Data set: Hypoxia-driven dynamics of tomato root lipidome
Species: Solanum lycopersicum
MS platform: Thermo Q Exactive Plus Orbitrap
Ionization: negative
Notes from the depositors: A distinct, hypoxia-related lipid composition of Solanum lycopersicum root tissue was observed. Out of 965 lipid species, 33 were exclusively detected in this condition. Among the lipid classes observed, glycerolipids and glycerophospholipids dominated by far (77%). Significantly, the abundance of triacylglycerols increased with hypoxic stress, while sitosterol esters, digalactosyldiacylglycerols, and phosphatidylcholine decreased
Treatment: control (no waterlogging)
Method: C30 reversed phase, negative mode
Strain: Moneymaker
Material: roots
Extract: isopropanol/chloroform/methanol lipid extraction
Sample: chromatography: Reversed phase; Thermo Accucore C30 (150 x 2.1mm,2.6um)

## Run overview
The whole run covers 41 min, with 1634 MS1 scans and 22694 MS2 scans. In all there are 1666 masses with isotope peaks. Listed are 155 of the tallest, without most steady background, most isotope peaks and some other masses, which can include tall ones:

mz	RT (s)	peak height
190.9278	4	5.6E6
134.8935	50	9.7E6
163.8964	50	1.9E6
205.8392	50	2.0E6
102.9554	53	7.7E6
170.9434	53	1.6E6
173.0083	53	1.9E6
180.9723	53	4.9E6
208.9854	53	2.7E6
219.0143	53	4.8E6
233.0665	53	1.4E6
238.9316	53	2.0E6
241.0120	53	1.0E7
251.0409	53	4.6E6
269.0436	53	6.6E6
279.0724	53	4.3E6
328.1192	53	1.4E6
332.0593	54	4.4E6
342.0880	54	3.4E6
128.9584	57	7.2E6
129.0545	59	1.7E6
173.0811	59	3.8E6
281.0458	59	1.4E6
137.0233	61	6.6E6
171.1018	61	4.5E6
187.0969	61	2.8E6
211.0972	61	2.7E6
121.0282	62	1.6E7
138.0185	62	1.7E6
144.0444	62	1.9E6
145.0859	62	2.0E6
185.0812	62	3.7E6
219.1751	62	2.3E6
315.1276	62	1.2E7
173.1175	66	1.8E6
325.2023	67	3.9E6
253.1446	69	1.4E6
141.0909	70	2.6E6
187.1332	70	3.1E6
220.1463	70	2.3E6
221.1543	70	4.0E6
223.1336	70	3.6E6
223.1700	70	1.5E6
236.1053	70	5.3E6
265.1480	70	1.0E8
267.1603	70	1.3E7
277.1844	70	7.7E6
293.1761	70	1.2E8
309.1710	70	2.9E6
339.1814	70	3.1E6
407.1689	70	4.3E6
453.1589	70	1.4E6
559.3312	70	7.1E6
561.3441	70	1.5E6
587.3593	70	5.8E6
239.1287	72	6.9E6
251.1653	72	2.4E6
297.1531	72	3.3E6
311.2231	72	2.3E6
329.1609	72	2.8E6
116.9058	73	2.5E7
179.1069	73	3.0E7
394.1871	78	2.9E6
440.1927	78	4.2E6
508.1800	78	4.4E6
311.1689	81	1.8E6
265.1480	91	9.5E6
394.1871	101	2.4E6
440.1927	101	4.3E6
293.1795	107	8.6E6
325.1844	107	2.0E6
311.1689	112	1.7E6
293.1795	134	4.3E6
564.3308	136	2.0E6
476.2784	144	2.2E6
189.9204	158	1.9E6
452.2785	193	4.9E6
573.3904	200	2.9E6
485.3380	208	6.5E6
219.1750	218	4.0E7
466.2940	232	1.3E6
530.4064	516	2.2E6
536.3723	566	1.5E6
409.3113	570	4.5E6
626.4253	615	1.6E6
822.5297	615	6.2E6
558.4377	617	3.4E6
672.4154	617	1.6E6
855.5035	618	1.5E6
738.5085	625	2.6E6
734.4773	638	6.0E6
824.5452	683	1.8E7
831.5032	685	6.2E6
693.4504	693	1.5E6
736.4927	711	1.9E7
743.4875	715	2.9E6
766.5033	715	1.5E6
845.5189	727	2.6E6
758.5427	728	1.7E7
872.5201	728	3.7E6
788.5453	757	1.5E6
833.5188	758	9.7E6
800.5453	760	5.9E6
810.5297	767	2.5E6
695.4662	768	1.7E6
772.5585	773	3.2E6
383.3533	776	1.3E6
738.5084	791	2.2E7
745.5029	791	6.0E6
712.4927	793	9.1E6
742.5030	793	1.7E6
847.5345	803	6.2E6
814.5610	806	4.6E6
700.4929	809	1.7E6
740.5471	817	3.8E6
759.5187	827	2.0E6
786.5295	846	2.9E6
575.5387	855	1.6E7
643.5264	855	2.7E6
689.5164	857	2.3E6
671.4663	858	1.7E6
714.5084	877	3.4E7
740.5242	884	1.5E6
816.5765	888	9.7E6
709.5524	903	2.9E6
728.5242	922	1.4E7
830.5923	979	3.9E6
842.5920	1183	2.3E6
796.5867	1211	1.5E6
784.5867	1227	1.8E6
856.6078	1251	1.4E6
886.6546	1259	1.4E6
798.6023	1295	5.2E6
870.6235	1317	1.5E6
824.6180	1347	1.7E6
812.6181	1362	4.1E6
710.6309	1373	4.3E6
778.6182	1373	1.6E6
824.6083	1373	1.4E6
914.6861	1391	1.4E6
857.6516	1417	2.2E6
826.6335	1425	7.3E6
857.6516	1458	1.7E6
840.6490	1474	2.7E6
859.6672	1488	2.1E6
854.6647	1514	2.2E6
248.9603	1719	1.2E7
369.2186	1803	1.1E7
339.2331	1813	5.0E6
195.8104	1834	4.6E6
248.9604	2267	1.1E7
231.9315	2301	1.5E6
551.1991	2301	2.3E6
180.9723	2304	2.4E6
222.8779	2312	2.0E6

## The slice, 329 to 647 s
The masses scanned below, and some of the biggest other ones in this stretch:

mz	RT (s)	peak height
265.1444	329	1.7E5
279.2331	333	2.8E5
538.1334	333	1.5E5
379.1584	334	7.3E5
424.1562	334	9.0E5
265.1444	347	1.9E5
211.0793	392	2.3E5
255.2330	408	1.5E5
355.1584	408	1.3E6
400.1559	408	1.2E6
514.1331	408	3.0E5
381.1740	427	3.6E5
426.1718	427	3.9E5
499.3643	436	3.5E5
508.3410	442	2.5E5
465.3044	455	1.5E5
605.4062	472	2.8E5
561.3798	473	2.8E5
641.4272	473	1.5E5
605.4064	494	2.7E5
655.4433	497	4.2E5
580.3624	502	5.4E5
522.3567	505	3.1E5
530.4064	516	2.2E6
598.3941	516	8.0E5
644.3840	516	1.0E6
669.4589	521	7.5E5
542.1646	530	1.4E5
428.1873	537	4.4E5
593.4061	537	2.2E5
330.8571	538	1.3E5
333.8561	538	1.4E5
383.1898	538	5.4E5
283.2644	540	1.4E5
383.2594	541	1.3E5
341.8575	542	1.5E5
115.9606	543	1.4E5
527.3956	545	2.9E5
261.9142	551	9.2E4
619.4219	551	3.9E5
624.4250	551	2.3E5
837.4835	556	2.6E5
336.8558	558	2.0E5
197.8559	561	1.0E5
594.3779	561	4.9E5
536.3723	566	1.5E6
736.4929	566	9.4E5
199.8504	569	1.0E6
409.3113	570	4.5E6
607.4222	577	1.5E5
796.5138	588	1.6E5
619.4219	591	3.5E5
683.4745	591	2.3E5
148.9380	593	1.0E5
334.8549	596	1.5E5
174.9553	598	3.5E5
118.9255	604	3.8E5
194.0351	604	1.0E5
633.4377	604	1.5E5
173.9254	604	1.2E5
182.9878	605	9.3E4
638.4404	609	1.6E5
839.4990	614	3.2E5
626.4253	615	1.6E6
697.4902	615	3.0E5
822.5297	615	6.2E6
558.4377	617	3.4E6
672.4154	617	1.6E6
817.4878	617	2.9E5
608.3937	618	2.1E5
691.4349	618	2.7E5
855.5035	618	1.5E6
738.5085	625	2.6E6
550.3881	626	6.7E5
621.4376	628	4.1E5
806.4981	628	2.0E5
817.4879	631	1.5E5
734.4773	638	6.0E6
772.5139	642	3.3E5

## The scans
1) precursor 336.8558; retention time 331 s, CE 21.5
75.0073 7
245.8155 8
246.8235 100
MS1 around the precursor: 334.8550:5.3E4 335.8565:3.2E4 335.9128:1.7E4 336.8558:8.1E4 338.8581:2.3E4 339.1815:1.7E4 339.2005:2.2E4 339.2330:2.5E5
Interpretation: Likely inorganic or metal-containing ion. Estimated probability 0.80.

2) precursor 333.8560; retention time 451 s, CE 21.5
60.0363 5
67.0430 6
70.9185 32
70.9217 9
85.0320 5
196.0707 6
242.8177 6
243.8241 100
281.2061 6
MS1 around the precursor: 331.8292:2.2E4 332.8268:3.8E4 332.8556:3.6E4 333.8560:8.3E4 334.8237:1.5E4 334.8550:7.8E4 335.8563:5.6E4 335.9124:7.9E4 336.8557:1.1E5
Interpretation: Likely inorganic or metal-containing ion. Estimated probability 0.80.

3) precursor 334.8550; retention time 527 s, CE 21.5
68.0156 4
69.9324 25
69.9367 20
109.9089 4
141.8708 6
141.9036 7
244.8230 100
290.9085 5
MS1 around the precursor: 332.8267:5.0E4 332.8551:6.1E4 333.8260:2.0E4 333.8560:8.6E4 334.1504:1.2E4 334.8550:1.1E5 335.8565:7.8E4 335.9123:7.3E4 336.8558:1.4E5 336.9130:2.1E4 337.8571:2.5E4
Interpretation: Likely inorganic or metal-containing ion. This scan alone may not settle the call. Estimated probability 0.78.

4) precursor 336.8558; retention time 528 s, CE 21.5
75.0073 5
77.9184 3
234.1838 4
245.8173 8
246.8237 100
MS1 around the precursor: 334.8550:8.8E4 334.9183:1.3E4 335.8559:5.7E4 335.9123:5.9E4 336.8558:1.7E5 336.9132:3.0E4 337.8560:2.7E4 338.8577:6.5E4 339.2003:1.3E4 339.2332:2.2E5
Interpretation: Likely inorganic or metal-containing ion. Estimated probability 0.80.

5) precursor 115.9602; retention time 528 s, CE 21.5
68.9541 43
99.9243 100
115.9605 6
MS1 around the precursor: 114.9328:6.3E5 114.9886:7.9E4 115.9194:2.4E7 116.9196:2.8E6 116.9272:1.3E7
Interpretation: Likely inorganic or metal-containing ion. This scan alone may not settle the call. Estimated probability 0.78. The spectrum may be mixed.

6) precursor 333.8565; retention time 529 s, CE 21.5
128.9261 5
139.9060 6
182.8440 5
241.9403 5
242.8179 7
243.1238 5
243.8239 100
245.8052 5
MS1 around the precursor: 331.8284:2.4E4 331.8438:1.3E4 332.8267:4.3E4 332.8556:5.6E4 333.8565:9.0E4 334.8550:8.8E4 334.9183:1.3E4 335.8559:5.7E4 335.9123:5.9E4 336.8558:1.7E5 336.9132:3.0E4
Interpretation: Likely inorganic or metal-containing ion. This scan alone may not settle the call. Estimated probability 0.78.

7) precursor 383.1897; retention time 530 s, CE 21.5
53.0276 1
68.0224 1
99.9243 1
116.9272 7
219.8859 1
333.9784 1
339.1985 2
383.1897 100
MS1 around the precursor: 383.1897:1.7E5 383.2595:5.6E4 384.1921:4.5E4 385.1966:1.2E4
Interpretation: Reads as iron adduct ion (FeC16H38NO3Cl-). Estimated probability 0.51.

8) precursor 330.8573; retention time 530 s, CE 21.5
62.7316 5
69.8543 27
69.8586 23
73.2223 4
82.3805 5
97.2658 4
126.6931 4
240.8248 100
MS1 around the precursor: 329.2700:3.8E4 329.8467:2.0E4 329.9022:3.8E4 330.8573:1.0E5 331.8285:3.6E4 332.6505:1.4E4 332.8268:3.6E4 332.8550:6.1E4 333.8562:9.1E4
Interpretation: Likely inorganic or metal-containing ion. This scan alone may not settle the call. Estimated probability 0.78.

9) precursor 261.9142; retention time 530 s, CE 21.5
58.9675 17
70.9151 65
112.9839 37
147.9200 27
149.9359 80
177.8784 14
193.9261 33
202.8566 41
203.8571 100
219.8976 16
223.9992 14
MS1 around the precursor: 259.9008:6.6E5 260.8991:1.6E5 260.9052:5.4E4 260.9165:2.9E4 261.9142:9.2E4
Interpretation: Likely inorganic or metal-containing ion. Estimated probability 0.80.

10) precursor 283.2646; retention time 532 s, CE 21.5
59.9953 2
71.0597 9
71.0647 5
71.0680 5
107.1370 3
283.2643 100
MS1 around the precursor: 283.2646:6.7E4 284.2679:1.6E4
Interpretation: Tentative composition C18H35O2-.

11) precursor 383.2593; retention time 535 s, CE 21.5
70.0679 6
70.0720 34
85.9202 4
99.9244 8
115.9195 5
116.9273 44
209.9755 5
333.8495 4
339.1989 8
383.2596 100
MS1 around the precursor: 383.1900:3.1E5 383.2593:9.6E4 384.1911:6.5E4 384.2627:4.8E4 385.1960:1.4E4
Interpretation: Tentative composition C25H35O3-. This scan alone may not settle the call. The spectrum may be mixed.

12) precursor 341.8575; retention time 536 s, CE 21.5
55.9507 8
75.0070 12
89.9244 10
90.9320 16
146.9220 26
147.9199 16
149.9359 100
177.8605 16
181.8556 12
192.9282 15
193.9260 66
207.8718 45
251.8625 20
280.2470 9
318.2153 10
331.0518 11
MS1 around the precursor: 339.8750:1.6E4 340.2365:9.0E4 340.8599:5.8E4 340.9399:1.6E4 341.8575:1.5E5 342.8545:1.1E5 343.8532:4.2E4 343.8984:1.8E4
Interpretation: Likely inorganic or metal-containing ion. Estimated probability 0.80.

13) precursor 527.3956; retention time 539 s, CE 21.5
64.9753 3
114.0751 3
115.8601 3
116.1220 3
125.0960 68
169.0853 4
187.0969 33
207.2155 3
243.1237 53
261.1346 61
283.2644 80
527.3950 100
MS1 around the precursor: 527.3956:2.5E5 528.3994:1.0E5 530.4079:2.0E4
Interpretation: Ion formula C30H55O7-; adduct and structure open. Estimated probability 1.00.
Assigned peaks: 527.3950 = C30H55O7- (precursor) | 283.2644 = C18H35O2- | 261.1346 = C12H21O6- | 243.1237 = C12H19O5- | 187.0969 = C9H15O4-

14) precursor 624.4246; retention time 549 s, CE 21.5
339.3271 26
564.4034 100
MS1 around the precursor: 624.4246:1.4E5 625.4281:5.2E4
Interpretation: lysophosphatidylcholine; LPC 22:0; C30H62NO7P; [M+HCOO]-.
Assigned peaks: 564.4034 = C29H59NO7P- (loss of C2H4O2) | 339.3271 = C22H43O2-

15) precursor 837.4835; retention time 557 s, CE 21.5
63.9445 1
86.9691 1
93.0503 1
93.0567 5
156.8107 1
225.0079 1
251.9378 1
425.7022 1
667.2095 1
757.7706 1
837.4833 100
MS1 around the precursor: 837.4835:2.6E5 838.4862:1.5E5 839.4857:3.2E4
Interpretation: Fragments are those of a sulfoquinovosyldiacylglycerol. Mass fits SQDG 36:6, C45H74O12S, as [M-H]-.
Assigned peaks: 837.4833 = C45H73O12S- (precursor) | 225.0079 = C6H9O7S-

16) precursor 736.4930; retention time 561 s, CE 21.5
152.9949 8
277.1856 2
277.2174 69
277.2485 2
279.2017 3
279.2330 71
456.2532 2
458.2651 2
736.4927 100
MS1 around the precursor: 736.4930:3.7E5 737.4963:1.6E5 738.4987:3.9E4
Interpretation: C41H71NO8P-; most likely C41H72NO8P as [M-H]-. No structure assigned. Estimated probability 0.99. Likely class: Glycerophospholipids.
Assigned peaks: 736.4927 = C41H71NO8P- (precursor) | 279.2330 = C18H31O2- | 277.2174 = C18H29O2- | 152.9949 = C3H6O5P-

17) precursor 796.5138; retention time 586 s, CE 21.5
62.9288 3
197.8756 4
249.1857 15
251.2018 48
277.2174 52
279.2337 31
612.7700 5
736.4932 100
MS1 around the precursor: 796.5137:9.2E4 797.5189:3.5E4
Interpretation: [M+HCOO]- of PC 16:2_18:3, C42H74NO8P (rule-based lipid annotation). Double-bond positions are not determined.
Assigned peaks: 736.4932 = C41H71NO8P- (loss of C2H4O2) | 279.2337 = C18H31O2- | 277.2174 = C18H29O2- | 251.2018 = C16H27O2- | 249.1857 = C16H25O2-

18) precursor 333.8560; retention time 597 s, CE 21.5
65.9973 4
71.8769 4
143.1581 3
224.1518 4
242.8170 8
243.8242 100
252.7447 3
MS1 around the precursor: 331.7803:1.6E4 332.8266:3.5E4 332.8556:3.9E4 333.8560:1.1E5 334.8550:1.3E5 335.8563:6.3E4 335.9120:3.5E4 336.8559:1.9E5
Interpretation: Likely inorganic or metal-containing ion. This scan alone may not settle the call. Estimated probability 0.78.

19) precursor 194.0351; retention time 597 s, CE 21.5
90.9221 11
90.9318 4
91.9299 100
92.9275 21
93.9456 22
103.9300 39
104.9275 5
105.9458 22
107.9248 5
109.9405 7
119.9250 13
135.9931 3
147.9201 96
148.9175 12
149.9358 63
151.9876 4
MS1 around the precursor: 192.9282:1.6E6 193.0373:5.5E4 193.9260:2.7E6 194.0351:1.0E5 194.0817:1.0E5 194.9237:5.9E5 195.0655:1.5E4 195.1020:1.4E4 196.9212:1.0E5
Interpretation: Likely inorganic or metal-containing ion. Estimated probability 0.80. The spectrum may be mixed.

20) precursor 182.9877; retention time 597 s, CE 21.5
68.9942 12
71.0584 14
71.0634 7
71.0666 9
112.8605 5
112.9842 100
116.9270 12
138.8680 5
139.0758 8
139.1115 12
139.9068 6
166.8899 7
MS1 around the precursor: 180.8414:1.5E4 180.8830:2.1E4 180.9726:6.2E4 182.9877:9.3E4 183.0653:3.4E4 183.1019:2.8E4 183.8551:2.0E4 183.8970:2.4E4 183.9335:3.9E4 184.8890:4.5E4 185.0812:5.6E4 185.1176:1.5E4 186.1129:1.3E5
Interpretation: Likely inorganic or metal-containing ion. Estimated probability 0.80.

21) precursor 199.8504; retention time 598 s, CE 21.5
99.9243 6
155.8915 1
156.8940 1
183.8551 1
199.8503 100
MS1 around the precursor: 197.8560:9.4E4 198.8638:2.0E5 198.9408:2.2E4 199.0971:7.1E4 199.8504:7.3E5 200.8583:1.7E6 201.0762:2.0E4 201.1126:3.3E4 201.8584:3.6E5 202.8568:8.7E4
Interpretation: Likely inorganic or metal-containing ion. Estimated probability 0.80.

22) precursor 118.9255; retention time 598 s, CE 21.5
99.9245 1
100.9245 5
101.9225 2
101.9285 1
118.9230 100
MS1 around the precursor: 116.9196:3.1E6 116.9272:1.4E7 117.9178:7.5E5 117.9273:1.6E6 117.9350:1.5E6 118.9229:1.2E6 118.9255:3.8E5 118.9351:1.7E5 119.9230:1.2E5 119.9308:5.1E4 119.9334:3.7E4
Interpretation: Likely inorganic or metal-containing ion. Estimated probability 0.80.

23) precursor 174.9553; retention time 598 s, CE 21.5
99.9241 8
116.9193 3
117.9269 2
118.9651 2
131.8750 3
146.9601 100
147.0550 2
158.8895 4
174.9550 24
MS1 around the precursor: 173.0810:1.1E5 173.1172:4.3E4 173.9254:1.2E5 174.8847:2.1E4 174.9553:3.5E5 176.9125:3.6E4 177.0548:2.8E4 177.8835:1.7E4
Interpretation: Likely inorganic or metal-containing ion. Estimated probability 0.80.

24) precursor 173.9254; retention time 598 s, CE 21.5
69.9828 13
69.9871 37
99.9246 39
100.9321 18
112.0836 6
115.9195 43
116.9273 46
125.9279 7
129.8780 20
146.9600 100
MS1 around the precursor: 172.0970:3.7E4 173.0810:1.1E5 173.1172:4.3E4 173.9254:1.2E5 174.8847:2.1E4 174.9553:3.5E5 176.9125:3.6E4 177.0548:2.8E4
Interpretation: Likely inorganic or metal-containing ion. Estimated probability 0.80.

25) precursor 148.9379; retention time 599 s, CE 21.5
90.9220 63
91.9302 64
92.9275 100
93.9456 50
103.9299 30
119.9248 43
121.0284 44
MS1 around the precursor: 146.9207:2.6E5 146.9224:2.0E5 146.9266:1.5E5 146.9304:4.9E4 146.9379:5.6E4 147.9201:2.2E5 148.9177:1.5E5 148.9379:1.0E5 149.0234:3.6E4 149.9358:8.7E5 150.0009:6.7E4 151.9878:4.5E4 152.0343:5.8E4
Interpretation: Likely inorganic or metal-containing ion. Estimated probability 0.80. The spectrum may be mixed.

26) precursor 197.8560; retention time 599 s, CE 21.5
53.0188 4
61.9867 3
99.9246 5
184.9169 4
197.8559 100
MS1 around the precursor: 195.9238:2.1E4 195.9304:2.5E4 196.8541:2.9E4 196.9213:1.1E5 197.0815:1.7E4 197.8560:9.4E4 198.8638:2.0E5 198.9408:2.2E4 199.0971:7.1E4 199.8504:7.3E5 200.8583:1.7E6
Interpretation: Likely inorganic or metal-containing ion. Estimated probability 0.65.

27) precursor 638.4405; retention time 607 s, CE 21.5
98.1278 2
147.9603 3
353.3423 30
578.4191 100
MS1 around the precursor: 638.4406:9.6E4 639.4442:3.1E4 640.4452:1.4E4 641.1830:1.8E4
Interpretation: Ion formula C32H65NO9P-; adduct and structure open. Estimated probability 0.96.
Assigned peaks: 578.4191 = C30H61NO7P- (loss of C2H4O2) | 353.3423 = C23H45O2-

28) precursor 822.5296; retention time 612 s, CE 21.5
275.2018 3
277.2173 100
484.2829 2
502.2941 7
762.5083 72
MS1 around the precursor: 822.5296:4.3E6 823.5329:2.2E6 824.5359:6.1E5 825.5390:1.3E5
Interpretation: Fragments are those of a phosphatidylcholine. Mass fits PC 18:3_18:3, C44H76NO8P, as [M+HCOO]-. Chain lengths come from the fragments; sn-positions and double-bond positions are open.
Assigned peaks: 762.5083 = C43H73NO8P- (loss of C2H4O2) | 502.2941 = C25H45NO7P- | 277.2173 = C18H29O2-

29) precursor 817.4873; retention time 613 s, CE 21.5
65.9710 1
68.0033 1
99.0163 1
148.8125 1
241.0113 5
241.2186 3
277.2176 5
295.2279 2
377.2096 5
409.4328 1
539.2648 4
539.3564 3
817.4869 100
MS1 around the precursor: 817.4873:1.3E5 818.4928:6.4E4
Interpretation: Level 3: PI 15:0_18:3 | C42H75O13P | [M-H]-. Chain lengths come from the fragments; sn-positions and double-bond positions are open.
Assigned peaks: 817.4869 = C42H74O13P- (precursor) | 377.2096 = C18H34O6P- | 295.2279 = C18H31O3- | 277.2176 = C18H29O2- | 241.0113 = C6H10O8P-

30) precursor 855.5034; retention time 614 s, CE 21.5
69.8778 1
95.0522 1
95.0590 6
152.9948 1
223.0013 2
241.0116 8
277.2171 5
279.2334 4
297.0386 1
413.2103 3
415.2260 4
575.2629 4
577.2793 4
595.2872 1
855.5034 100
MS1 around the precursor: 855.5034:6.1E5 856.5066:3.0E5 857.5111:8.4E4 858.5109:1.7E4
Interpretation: [M-H]- of PI 18:2_18:3, C45H77O13P (rule-based lipid annotation). Double-bond positions are not determined.
Assigned peaks: 855.5034 = C45H76O13P- (precursor) | 595.2872 = C27H48O12P- | 577.2793 = C27H46O11P- | 575.2629 = C27H44O11P- | 415.2260 = C21H36O6P- | 413.2103 = C21H34O6P- | 297.0386 = C9H14O9P- | 279.2334 = C18H31O2- | 277.2171 = C18H29O2- | 241.0116 = C6H10O8P- | 223.0013 = C6H8O7P-

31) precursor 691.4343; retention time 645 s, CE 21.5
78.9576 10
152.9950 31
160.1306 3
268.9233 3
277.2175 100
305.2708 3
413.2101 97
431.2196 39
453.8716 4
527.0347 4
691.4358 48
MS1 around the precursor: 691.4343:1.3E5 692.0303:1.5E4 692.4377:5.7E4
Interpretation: Fragments are those of a phosphatidic acid. Mass fits PA 18:3_18:3, C39H65O8P, as [M-H]-.
Assigned peaks: 691.4358 = C39H64O8P- (precursor) | 431.2196 = C21H36O7P- | 413.2101 = C21H34O6P- | 277.2175 = C18H29O2- | 152.9950 = C3H6O5P-

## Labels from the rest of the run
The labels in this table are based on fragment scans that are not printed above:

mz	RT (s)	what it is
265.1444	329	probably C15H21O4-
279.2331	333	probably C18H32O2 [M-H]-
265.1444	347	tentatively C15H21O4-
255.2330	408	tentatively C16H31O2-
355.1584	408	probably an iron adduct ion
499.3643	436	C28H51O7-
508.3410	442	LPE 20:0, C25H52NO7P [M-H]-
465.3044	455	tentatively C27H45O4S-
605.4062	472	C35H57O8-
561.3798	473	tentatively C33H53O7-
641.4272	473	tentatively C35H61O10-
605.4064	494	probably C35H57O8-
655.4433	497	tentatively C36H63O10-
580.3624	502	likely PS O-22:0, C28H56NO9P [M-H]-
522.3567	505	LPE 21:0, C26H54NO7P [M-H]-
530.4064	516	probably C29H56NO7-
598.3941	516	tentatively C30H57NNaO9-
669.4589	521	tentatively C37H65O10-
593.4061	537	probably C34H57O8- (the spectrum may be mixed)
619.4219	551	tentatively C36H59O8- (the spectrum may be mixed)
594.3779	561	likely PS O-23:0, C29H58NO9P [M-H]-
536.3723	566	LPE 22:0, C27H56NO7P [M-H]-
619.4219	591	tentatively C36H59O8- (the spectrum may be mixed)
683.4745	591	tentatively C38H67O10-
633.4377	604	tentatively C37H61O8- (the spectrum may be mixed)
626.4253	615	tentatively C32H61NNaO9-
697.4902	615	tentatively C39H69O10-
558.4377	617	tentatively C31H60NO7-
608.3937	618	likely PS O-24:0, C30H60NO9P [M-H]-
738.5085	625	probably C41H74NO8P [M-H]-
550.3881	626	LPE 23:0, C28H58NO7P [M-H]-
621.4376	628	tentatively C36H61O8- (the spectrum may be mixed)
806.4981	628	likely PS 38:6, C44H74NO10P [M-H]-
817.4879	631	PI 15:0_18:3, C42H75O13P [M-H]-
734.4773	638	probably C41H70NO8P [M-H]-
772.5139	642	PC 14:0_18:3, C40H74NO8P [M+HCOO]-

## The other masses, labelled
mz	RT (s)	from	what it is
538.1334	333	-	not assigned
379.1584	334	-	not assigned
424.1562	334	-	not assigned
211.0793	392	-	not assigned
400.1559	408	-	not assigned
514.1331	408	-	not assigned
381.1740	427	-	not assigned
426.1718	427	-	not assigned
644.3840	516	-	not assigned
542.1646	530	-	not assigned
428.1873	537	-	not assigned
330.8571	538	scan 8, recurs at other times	probably an inorganic or metal-containing ion (perhaps background, or a peak's tail)
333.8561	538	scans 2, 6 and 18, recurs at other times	probably an inorganic or metal-containing ion (perhaps background, or a peak's tail)
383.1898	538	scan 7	probably an iron adduct ion
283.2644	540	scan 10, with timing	C18H35O2-, probably an in-source fragment of the molecule that gives 527.3956 (C30H55O7-)
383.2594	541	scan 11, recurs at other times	tentatively C25H35O3- (the spectrum may be mixed) (perhaps background, or a peak's tail)
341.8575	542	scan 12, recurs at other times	probably an inorganic or metal-containing ion (perhaps background, or a peak's tail)
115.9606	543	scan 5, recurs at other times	probably an inorganic or metal-containing ion (perhaps background, or a peak's tail)
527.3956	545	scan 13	C30H55O7-
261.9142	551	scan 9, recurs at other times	probably an inorganic or metal-containing ion (perhaps background, or a peak's tail)
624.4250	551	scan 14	LPC 22:0, C30H62NO7P [M+HCOO]-
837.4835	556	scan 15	SQDG 36:6, C45H74O12S [M-H]-
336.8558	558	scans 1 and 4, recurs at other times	probably an inorganic or metal-containing ion (perhaps background, or a peak's tail)
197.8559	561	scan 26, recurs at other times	probably an inorganic or metal-containing ion (perhaps background, or a peak's tail)
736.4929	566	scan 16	probably C41H72NO8P [M-H]-
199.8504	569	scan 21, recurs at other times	probably an inorganic or metal-containing ion (perhaps background, or a peak's tail)
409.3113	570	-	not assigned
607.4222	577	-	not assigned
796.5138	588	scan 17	PC 16:2_18:3, C42H74NO8P [M+HCOO]-
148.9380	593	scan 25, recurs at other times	probably an inorganic or metal-containing ion (perhaps background, or a peak's tail)
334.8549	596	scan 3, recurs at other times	probably an inorganic or metal-containing ion (perhaps background, or a peak's tail)
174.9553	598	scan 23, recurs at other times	probably an inorganic or metal-containing ion (perhaps background, or a peak's tail)
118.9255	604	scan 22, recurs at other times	probably an inorganic or metal-containing ion (perhaps background, or a peak's tail)
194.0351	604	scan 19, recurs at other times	probably an inorganic or metal-containing ion (perhaps background, or a peak's tail)
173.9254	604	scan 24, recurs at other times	probably an inorganic or metal-containing ion (perhaps background, or a peak's tail)
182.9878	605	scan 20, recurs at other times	probably an inorganic or metal-containing ion (perhaps background, or a peak's tail)
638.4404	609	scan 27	C32H65NO9P-
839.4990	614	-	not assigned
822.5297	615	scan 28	PC 18:3_18:3, C44H76NO8P [M+HCOO]-
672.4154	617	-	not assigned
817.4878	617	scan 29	PI 15:0_18:3, C42H75O13P [M-H]-
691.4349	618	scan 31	PA 18:3_18:3, C39H65O8P [M-H]-
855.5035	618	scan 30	PI 18:2_18:3, C45H77O13P [M-H]-